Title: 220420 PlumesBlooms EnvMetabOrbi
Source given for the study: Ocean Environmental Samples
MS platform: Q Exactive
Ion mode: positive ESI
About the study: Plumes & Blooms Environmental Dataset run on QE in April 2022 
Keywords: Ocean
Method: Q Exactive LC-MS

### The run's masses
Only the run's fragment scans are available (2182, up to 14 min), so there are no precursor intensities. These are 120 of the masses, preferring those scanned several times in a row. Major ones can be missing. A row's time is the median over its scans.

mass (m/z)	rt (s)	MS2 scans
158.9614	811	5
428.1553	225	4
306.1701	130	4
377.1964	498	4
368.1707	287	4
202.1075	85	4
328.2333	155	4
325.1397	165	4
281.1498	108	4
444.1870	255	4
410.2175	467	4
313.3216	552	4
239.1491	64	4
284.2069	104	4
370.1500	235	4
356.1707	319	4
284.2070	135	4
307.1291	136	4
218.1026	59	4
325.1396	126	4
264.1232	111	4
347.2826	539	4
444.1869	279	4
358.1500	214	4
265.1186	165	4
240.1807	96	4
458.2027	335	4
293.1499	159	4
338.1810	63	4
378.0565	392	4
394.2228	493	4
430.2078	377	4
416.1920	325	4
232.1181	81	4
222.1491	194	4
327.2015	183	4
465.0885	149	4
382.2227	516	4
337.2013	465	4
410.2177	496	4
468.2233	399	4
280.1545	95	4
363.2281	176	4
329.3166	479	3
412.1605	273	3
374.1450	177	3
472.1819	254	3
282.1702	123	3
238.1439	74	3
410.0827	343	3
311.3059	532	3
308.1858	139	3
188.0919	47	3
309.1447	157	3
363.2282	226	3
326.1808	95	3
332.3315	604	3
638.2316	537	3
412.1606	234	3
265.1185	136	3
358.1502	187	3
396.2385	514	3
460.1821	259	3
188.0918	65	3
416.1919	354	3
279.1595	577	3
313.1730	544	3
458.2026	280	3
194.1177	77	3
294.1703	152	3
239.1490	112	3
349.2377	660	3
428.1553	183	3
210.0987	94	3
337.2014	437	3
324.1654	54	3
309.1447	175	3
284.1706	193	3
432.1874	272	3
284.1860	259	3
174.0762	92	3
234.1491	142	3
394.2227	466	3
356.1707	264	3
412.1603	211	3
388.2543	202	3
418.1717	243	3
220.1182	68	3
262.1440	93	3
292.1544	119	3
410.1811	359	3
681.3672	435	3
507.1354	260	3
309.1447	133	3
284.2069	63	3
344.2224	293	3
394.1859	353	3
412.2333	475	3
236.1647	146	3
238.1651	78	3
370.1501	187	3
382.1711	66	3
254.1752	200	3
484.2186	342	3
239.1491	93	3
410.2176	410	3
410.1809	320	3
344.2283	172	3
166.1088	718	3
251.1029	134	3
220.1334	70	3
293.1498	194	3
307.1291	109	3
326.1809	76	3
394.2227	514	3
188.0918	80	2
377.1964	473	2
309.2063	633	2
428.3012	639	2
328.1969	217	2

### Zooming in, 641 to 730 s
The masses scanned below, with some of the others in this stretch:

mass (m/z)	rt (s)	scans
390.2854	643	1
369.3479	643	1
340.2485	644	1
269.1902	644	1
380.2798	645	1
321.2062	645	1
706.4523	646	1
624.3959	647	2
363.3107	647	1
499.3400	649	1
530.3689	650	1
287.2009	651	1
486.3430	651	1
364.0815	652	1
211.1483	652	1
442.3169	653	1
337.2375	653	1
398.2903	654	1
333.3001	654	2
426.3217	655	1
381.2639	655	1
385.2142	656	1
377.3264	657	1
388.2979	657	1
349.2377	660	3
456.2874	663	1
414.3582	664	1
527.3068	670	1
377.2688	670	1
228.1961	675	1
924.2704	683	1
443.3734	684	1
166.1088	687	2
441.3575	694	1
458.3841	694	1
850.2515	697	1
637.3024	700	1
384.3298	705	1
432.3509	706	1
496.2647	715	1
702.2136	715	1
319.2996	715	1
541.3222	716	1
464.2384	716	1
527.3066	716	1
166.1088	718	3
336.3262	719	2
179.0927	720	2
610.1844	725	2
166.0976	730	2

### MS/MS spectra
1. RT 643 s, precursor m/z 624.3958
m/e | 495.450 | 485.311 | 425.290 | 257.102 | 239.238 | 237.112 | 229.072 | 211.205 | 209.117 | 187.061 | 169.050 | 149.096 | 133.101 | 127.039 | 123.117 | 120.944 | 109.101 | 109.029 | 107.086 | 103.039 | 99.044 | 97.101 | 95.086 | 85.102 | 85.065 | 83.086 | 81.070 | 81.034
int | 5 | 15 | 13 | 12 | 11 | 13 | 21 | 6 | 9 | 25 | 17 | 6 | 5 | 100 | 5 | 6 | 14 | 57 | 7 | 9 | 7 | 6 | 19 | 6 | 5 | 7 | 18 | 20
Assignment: Tentatively CCCCCCCCCCCCCCCC(=O)OC1C(O)C(COC(C)=O)OC(OCC(O)C(O)CO)C1OC(C)=O or a related isomer (C30H54O12, [M+NH4]+). (p = 0.52).
Peaks: 257.102 C12H17O6+ | 239.238 C16H31O+ | 237.112 C13H17O4+ | 229.072 C10H13O6+ | 211.205 C14H27O+ | 187.061 C8H11O5+ | 169.050 C8H9O4+ | 149.096 C10H13O+ | 133.101 C10H13+ | 127.039 C6H7O3+ | 123.117 C9H15+ | 109.101 C8H13+ | 109.029 C6H5O2+ | 107.086 C8H11+ | 103.039 C4H7O3+ | 99.044 C5H7O2+ | 97.101 C7H13+ | 95.086 C7H11+ | 85.102 C6H13+ | 85.065 C5H9O+ | 83.086 C6H11+ | 81.070 C6H9+ | 81.034 C5H5O+
Possible structures for C30H54O12 [M+NH4]+ (probability): CCCCCCCCCCCCCCCC(=O)OC1C(O)C(COC(C)=O)OC(OCC(O)C(O)CO)C1OC(C)=O 0.09 | CCCCCCCCCCCCCCCC(=O)OC1C(OC(C)=O)C(CO)OC(OCC(O)C(O)CO)C1OC(C)=O (in silico) 0.03 | something else 0.88

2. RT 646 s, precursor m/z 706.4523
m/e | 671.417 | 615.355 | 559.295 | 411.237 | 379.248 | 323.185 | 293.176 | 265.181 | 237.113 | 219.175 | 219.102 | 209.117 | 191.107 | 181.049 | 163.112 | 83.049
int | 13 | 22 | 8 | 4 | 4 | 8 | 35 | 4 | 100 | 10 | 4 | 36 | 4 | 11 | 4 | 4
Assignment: Best ion formula, uncertain: C39H64NO10+. (p = 0.61).
Peaks: 671.417 C39H59O9+ loss of H2O + NH3 | 323.185 C18H27O5+ | 293.176 C17H25O4+ | 237.113 C13H17O4+ | 219.175 C15H23O+ | 209.117 C12H17O3+ | 191.107 C12H15O2+ | 181.049 C9H9O4+ | 163.112 C11H15O+

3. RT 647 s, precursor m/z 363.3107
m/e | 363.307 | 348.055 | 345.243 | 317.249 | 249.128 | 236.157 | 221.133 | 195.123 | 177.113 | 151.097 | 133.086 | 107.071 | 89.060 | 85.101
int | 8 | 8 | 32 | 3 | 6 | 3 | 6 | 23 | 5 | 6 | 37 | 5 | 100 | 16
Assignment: Tentatively 3,6,9,12-Tetraoxatetracosan-1-ol, CCCCCCCCCCCCOCCOCCOCCOCCO or a related isomer (C20H42O5, [M+H]+). (p = 0.62).
Peaks: 363.307 C20H43O5+ (precursor) | 195.123 C8H19O5+ loss of C12H24 | 151.097 C6H15O4+ | 107.071 C4H11O3+ | 85.101 C6H13+

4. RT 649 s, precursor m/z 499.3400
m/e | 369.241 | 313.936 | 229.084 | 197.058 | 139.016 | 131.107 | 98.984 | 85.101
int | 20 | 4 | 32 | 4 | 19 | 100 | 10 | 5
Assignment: Best ion formula, uncertain: C24H52O8P+. (p = 0.54).
Peaks: 369.241 C17H38O6P+ loss of C7H14O2 | 229.084 C7H18O6P+ | 139.016 C3H8O4P+ | 131.107 C7H15O2+ | 98.984 H4O4P+ | 85.101 C6H13+

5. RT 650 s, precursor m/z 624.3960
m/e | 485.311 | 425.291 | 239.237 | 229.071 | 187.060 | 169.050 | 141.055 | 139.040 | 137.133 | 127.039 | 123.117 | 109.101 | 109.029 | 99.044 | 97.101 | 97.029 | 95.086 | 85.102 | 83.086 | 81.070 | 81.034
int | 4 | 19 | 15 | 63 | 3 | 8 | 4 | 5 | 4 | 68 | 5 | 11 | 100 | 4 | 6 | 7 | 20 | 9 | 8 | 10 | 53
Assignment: Tentatively CCCCCCCCCCCCCCCC(=O)OC1C(O)C(COC(C)=O)OC(OCC(O)C(O)CO)C1OC(C)=O or a related isomer (C30H54O12, [M+NH4]+). (p = 0.52).
Peaks: 239.237 C16H31O+ | 229.071 C10H13O6+ | 169.050 C8H9O4+ | 139.040 C7H7O3+ | 137.133 C10H17+ | 127.039 C6H7O3+ | 123.117 C9H15+ | 109.101 C8H13+ | 109.029 C6H5O2+ | 99.044 C5H7O2+ | 97.101 C7H13+ | 97.029 C5H5O2+ | 95.086 C7H11+ | 85.102 C6H13+ | 83.086 C6H11+ | 81.070 C6H9+ | 81.034 C5H5O+
Possible structures for C30H54O12 [M+NH4]+ (probability): CCCCCCCCCCCCCCCC(=O)OC1C(O)C(COC(C)=O)OC(OCC(O)C(O)CO)C1OC(C)=O 0.09 | CCCCCCCCCCCCCCCC(=O)OC1C(OC(C)=O)C(CO)OC(OCC(O)C(O)CO)C1OC(C)=O (in silico) 0.03 | something else 0.88

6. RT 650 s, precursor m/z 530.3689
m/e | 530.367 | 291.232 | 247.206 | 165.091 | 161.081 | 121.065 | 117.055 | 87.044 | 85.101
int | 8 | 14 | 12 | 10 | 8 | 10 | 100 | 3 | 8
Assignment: Tentatively CCCCCCCCCc1ccc(OCCOCCOCCOCCOCCOCC(=O)OC)cc1 or a related isomer (C28H48O8, [M+NH4]+). (p = 0.52).
Peaks: 530.367 C28H52NO8+ (precursor) | 291.232 C19H31O2+ | 247.206 C17H27O+ | 165.091 C10H13O2+ | 161.081 C7H13O4+ | 121.065 C8H9O+ | 117.055 C5H9O3+ | 85.101 C6H13+
Possible structures for C28H48O8 [M+NH4]+ (probability): CCCCCCCCCc1ccc(OCCOCCOCCOCCOCCOCC(=O)OC)cc1 0.27 | CCCCCCC(C)(C)c1ccc(OCCOCCOCCOCCOCCOCC(=O)OC)cc1 (in silico) 0.09 | something else 0.64

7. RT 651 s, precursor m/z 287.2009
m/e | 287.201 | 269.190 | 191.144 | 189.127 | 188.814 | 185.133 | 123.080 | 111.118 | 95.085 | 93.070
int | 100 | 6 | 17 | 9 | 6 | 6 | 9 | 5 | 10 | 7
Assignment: [M+H]+ of C19H26O2; best candidate, uncertain: androst-5-ene-3,17-dione, CC12CCC3C(CC=C4CC(=O)CCC43C)C1CCC2=O. (p = 0.67).
Peaks: 287.201 C19H27O2+ (precursor) | 269.190 C19H25O+ loss of H2O | 191.144 C13H19O+ loss of C6H8O | 189.127 C13H17O+ loss of C6H10O | 185.133 C14H17+ loss of C5H10O2 | 123.080 C8H11O+ loss of C11H16O | 111.118 C8H15+ loss of C11H12O2 | 95.085 C7H11+ loss of C12H16O2 | 93.070 C7H9+ loss of C12H18O2
Possible structures (probability): androst-5-ene-3,17-dione, CC12CCC3C(CC=C4CC(=O)CCC43C)C1CCC2=O as [M+H]+ 0.67 | CC1CC2=CC(=O)CCC2C2CCC3(C)C(=CCC3O)C12 as [M+H]+ 0.04 | 11beta,17beta-dihydroxyandrost-4-ene-3-one, CC12CCC(=O)C=C1CCC1C2C(O)CC2(C)C(O)CCC12 as [M+H-H2O]+ 0.03 | something else 0.26

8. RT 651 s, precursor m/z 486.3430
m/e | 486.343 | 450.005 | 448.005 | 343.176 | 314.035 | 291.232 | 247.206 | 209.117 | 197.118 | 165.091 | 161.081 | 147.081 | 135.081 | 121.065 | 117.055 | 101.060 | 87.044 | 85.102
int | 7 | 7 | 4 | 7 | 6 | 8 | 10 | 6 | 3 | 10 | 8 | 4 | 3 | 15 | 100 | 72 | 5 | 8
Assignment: Tentatively CCCCCCCCCc1ccc(OCCOCCOCCOCCOCC(=O)OC)cc1 or a related isomer (C26H44O7, [M+NH4]+). (p = 0.52).
Peaks: 486.343 C26H48NO7+ (precursor) | 343.176 C17H27O7+ loss of C9H21N | 291.232 C19H31O2+ loss of C7H17NO5 | 247.206 C17H27O+ | 209.117 C12H17O3+ | 165.091 C10H13O2+ | 161.081 C7H13O4+ | 121.065 C8H9O+ | 117.055 C5H9O3+ | 101.060 C5H9O2+ | 87.044 C4H7O2+ | 85.102 C6H13+
Possible structures for C26H44O7 [M+NH4]+ (probability): CCCCCCCCCc1ccc(OCCOCCOCCOCCOCC(=O)OC)cc1 0.34 | something else 0.66

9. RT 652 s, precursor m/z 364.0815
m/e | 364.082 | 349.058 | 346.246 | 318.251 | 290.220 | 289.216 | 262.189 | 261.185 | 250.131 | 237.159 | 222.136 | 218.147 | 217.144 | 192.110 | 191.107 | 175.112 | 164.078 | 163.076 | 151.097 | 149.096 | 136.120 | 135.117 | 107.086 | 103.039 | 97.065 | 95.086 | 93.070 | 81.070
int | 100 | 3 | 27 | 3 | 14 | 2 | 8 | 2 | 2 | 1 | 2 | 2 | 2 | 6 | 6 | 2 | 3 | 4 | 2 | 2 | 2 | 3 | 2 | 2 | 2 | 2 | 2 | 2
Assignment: Small ions: 151.097 C6H15O4+, 149.096 C10H13O+, 135.117 C10H15+, 107.086 C8H11+, 103.039 C4H7O3+, 97.065 C6H9O+, 95.086 C7H11+, 93.070 C7H9+, 81.070 C6H9+. No formula scored well. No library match.

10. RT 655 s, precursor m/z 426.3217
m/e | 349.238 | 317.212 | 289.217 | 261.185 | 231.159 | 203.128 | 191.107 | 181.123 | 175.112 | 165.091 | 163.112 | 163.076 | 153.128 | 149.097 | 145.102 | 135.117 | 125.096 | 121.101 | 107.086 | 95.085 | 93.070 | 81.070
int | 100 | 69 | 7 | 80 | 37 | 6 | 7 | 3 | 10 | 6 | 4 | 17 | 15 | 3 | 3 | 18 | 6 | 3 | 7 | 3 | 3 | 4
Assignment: Best ion formula, uncertain: C24H44NO5+. (p = 0.65).
Peaks: 349.238 C21H33O4+ | 231.159 C12H23O4+ loss of C12H21NO | 203.128 C10H19O4+ | 191.107 C12H15O2+ | 175.112 C12H15O+ | 165.091 C10H13O2+ | 163.112 C11H15O+ | 163.076 C10H11O2+ | 153.128 C10H17O+ | 135.117 C10H15+ | 125.096 C8H13O+ | 107.086 C8H11+ | 81.070 C6H9+

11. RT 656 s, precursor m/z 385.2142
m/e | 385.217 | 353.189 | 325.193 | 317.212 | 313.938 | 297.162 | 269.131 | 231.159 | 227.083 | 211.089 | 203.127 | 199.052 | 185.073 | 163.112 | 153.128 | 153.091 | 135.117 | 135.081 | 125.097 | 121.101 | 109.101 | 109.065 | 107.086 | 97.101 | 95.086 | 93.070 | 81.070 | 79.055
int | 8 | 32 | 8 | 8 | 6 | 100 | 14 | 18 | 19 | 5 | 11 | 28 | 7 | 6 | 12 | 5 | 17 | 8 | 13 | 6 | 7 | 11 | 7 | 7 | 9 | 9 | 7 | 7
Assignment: Losses from the precursor: CH4O to 353.189. Small ions: 163.112 C11H15O+, 153.128 C10H17O+, 153.091 C9H13O2+, 135.117 C10H15+, 135.081 C9H11O+, 125.097 C8H13O+, 121.101 C9H13+, 109.101 C8H13+, 109.065 C7H9O+, 107.086 C8H11+, 97.101 C7H13+, 95.086 C7H11+, 93.070 C7H9+, 81.070 C6H9+, 79.055 C6H7+. Formula candidates: C20H34O5P+ 0.29. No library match.

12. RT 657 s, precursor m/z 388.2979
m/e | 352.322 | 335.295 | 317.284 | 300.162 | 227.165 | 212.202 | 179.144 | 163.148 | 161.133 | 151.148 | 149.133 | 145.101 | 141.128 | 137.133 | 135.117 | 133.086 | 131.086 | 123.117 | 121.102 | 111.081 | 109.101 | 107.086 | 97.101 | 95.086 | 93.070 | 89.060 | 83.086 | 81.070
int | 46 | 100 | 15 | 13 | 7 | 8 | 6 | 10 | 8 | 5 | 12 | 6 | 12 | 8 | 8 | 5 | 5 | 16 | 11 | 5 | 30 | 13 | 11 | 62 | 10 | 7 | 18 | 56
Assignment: Losses from the precursor: HCl to 352.322. Small ions: 163.148 C12H19+, 161.133 C12H17+, 151.148 C11H19+, 149.133 C11H17+, 145.101 C11H13+, 141.128 C9H17O+, 137.133 C10H17+, 135.117 C10H15+, 133.086 C6H13O3+, 123.117 C9H15+, 121.102 C9H13+, 111.081 C7H11O+, 109.101 C8H13+, 107.086 C8H11+, 97.101 C7H13+, 95.086 C7H11+, 93.070 C7H9+, 89.060 C4H9O2+, 83.086 C6H11+, 81.070 C6H9+. Formula candidates: C21H43NO3P+ 0.10. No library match.

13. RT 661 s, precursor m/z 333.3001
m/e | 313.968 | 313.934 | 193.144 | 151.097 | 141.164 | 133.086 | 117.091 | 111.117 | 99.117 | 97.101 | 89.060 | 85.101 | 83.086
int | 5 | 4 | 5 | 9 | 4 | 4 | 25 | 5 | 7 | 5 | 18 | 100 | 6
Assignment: Ion C19H41O4+, likely [M+H]+ of C19H40O4; structure open. (p = 0.99).
Peaks: 193.144 C9H21O4+ loss of C10H20 | 151.097 C6H15O4+ loss of C13H26 | 117.091 C6H13O2+ | 111.117 C8H15+ | 99.117 C7H15+ | 97.101 C7H13+ | 85.101 C6H13+ | 83.086 C6H11+
Possible structures for C19H40O4 [M+H]+ (probability): 1-[1-(1-decoxypropan-2-yloxy)propan-2-yloxy]propan-2-ol, CCCCCCCCCCOCC(C)OCC(C)OCC(C)O 0.26 | 2-[2-(2-tridecoxyethoxy)ethoxy]ethanol, CCCCCCCCCCCCCOCCOCCOCCO 0.11 | CC(CO)OCC(C)OCC(C)OC(C)(C)C(C)CC(C)(C)C 0.03 | something else 0.60

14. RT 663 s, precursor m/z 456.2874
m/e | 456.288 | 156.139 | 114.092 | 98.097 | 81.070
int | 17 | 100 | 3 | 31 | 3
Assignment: Small ions: 156.139 C9H18NO+, 98.097 C6H12N+. No formula scored well. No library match.

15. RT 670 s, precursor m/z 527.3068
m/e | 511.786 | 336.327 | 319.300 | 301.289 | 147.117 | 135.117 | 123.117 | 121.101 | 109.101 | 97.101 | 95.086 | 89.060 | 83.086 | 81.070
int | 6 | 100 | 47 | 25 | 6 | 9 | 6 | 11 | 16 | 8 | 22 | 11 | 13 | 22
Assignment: Small ions: 135.117 C10H15+, 123.117 C9H15+, 121.101 C9H13+, 109.101 C8H13+, 97.101 C7H13+, 95.086 C7H11+, 89.060 C4H9O2+, 83.086 C6H11+, 81.070 C6H9+. No formula scored well. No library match.

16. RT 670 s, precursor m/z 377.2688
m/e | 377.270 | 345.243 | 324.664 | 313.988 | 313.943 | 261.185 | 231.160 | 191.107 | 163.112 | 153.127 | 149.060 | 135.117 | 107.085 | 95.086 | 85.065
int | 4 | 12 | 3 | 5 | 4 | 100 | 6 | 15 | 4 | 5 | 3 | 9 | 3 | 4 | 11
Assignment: Ion C23H37O4+, likely [M+H]+ of C23H36O4; structure open. (p = 0.89).
Peaks: 377.270 C23H37O4+ (precursor) | 345.243 C22H33O3+ loss of CH4O | 261.185 C17H25O2+ loss of C6H12O2 | 231.160 C12H23O4+ loss of C11H14 | 191.107 C12H15O2+ loss of C11H22O2 | 153.127 C10H17O+ | 135.117 C10H15+ | 95.086 C7H11+ | 85.065 C5H9O+

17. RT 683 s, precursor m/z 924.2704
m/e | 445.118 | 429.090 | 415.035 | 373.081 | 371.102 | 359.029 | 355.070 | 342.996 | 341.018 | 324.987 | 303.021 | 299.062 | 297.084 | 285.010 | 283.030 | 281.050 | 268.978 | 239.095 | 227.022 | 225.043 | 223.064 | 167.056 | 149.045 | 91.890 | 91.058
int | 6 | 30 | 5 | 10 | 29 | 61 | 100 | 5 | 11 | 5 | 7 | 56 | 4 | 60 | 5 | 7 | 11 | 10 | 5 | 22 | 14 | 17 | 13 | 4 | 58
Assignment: Reads as siloxane background ion. (p = 0.95)

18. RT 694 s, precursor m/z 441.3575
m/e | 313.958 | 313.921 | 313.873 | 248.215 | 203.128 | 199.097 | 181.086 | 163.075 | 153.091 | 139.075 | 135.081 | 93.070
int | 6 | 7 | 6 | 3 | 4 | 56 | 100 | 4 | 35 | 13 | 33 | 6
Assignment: Ion C26H49O5+, likely [M+H]+ of C26H48O5; structure open. (p = 0.88).
Peaks: 199.097 C10H15O4+ | 181.086 C10H13O3+ | 153.091 C9H13O2+ | 139.075 C8H11O2+ | 135.081 C9H11O+ | 93.070 C7H9+

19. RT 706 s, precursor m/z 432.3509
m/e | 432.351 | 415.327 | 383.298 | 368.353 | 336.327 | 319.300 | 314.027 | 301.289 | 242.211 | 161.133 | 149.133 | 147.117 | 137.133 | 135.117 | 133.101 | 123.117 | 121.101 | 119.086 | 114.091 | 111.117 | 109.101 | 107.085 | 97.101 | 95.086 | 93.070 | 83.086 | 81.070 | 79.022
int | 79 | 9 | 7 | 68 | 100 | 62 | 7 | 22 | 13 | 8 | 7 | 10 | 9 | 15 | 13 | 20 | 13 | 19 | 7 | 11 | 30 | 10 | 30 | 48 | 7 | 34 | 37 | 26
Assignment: Best ion formula, uncertain: C24H50NO3S+. (p = 0.76).
Peaks: 432.351 C24H50NO3S+ (precursor) | 383.298 C23H43O2S+ | 368.353 C23H46NO2+ loss of CH4OS | 336.327 C22H42NO+ | 319.300 C22H39O+ | 301.289 C22H37+ | 242.211 C14H28NO2+ loss of C10H22OS | 161.133 C12H17+ | 149.133 C11H17+ | 147.117 C11H15+ | 137.133 C10H17+ | 135.117 C10H15+ | 133.101 C10H13+ | 123.117 C9H15+ | 121.101 C9H13+ | 119.086 C9H11+ | 114.091 C6H12NO+ | 111.117 C8H15+ | 109.101 C8H13+ | 107.085 C8H11+ | 97.101 C7H13+ | 95.086 C7H11+ | 93.070 C7H9+ | 83.086 C6H11+ | 81.070 C6H9+ | 79.022 C2H7OS+

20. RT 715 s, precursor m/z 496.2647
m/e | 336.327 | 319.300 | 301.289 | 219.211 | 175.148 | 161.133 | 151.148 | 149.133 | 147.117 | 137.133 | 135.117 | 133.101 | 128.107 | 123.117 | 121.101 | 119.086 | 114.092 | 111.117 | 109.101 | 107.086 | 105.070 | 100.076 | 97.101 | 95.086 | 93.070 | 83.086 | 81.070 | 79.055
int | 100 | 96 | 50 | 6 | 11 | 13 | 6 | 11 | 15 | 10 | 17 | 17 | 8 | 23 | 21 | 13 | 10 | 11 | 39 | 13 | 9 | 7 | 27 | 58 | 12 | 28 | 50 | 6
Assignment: Small ions: 161.133 C12H17+, 151.148 C11H19+, 149.133 C11H17+, 147.117 C11H15+, 137.133 C10H17+, 135.117 C10H15+, 133.101 C10H13+, 128.107 C7H14NO+, 123.117 C9H15+, 121.101 C9H13+, 119.086 C9H11+, 114.092 C6H12NO+, 111.117 C8H15+, 109.101 C8H13+, 107.086 C8H11+, 105.070 C8H9+, 100.076 C5H10NO+, 97.101 C7H13+, 95.086 C7H11+, 93.070 C7H9+, 83.086 C6H11+, 81.070 C6H9+, 79.055 C6H7+. Formula candidates: C26H43NO4PS+ 0.14. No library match.

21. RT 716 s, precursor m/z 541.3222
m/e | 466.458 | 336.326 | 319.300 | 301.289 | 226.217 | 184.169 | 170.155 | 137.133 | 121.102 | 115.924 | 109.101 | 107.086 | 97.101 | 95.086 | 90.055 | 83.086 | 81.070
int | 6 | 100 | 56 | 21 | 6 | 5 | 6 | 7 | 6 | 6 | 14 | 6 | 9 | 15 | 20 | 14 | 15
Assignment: Small ions: 137.133 C10H17+, 121.102 C9H13+, 109.101 C8H13+, 97.101 C7H13+, 95.086 C7H11+, 90.055 C3H8NO2+, 83.086 C6H11+, 81.070 C6H9+. No formula scored well. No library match.

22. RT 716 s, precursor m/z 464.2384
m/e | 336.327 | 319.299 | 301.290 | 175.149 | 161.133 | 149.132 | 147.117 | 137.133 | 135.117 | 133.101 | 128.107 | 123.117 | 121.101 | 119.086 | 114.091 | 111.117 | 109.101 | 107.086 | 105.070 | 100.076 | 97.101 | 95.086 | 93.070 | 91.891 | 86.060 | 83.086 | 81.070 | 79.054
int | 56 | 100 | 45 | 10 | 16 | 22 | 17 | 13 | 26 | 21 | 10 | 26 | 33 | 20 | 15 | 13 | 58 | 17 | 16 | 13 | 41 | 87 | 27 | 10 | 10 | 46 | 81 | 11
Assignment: Small ions: 161.133 C12H17+, 149.132 C11H17+, 147.117 C11H15+, 137.133 C10H17+, 135.117 C10H15+, 133.101 C10H13+, 128.107 C7H14NO+, 123.117 C9H15+, 121.101 C9H13+, 119.086 C9H11+, 114.091 C6H12NO+, 111.117 C8H15+, 109.101 C8H13+, 107.086 C8H11+, 105.070 C8H9+, 100.076 C5H10NO+, 97.101 C7H13+, 95.086 C7H11+, 93.070 C7H9+, 86.060 C4H8NO+, 83.086 C6H11+, 81.070 C6H9+, 79.054 C6H7+. No formula scored well. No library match.

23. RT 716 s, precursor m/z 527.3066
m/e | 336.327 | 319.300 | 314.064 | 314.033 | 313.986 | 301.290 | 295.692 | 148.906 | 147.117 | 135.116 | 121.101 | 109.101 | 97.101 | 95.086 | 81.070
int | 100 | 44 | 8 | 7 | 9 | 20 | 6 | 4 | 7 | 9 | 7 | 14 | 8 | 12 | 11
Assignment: Small ions: 147.117 C11H15+, 121.101 C9H13+, 109.101 C8H13+, 97.101 C7H13+, 95.086 C7H11+, 81.070 C6H9+. No formula scored well. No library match.

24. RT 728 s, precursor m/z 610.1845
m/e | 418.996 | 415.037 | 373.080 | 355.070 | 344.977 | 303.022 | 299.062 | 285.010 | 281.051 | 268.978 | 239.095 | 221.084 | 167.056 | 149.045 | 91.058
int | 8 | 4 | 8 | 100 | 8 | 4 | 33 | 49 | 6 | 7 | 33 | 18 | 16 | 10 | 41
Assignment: Reads as siloxane background ion. (p = 0.95)

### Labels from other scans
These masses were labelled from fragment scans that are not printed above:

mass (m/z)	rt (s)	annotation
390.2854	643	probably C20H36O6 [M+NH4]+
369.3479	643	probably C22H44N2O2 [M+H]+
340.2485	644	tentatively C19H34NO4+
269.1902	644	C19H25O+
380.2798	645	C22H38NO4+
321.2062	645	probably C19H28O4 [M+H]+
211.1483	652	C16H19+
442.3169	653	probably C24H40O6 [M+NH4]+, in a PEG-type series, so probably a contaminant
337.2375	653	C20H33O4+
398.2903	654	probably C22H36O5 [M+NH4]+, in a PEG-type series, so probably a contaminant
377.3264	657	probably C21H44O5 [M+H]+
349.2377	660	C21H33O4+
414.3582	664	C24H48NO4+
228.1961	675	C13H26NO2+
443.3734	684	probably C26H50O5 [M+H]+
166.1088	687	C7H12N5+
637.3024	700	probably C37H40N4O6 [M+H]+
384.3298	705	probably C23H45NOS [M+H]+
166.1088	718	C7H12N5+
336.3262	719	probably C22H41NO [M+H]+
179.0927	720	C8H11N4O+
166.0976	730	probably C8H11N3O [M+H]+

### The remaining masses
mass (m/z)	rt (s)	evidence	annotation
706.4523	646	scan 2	tentatively C39H64NO10+
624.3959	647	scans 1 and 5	tentatively CCCCCCCCCCCCCCCC(=O)OC1C(O)C(COC(C)=O)OC(OCC(O)C(O)CO)C1OC(C)=O or an isomer, C30H54O12 [M+NH4]+
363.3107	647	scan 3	tentatively 3,6,9,12-Tetraoxatetracosan-1-ol or an isomer, C20H42O5 [M+H]+, usually a lab contaminant
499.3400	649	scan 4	tentatively C24H52O8P+
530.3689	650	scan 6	tentatively CCCCCCCCCc1ccc(OCCOCCOCCOCCOCCOCC(=O)OC)cc1 or an isomer, C28H48O8 [M+NH4]+, usually a lab contaminant
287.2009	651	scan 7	tentatively androst-5-ene-3,17-dione, C19H26O2 [M+H]+
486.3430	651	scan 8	tentatively CCCCCCCCCc1ccc(OCCOCCOCCOCCOCC(=O)OC)cc1 or an isomer, C26H44O7 [M+NH4]+, usually a lab contaminant
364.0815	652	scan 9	unlabelled
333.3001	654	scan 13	probably C19H40O4 [M+H]+
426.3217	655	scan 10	tentatively C24H44NO5+
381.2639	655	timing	probably [M+H]+ of the molecule that gives 398.2903 (C22H36O5), in a PEG-type series, so probably a contaminant
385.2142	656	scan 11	unlabelled
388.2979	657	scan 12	unlabelled
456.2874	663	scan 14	unlabelled
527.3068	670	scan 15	unlabelled
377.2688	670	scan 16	probably C23H36O4 [M+H]+
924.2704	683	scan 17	probably a siloxane background ion
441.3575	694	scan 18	probably C26H48O5 [M+H]+
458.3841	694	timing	probably [M+NH4]+ of the molecule that gives 441.3575 (C26H48O5)
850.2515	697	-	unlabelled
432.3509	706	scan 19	tentatively C24H50NO3S+
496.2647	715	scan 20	unlabelled
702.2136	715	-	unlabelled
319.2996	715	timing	probably [M+H-NH3]+ of the molecule that gives 336.3262 (C22H41NO)
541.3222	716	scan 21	unlabelled
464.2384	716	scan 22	unlabelled
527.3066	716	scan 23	unlabelled
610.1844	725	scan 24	probably a siloxane background ion

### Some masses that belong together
- At 654 s, 2 masses probably come from one molecule, C22H36O5, in a PEG-type series, so probably a contaminant: 398.2903 [M+NH4]+ and 381.2639 [M+H]+.
- At 694 s, 2 masses probably come from one molecule, C26H48O5: 441.3575 [M+H]+ and 458.3841 [M+NH4]+.
- At 719 s, 2 masses probably come from one molecule, C22H41NO: 336.3262 [M+H]+ and 319.2996 [M+H-NH3]+.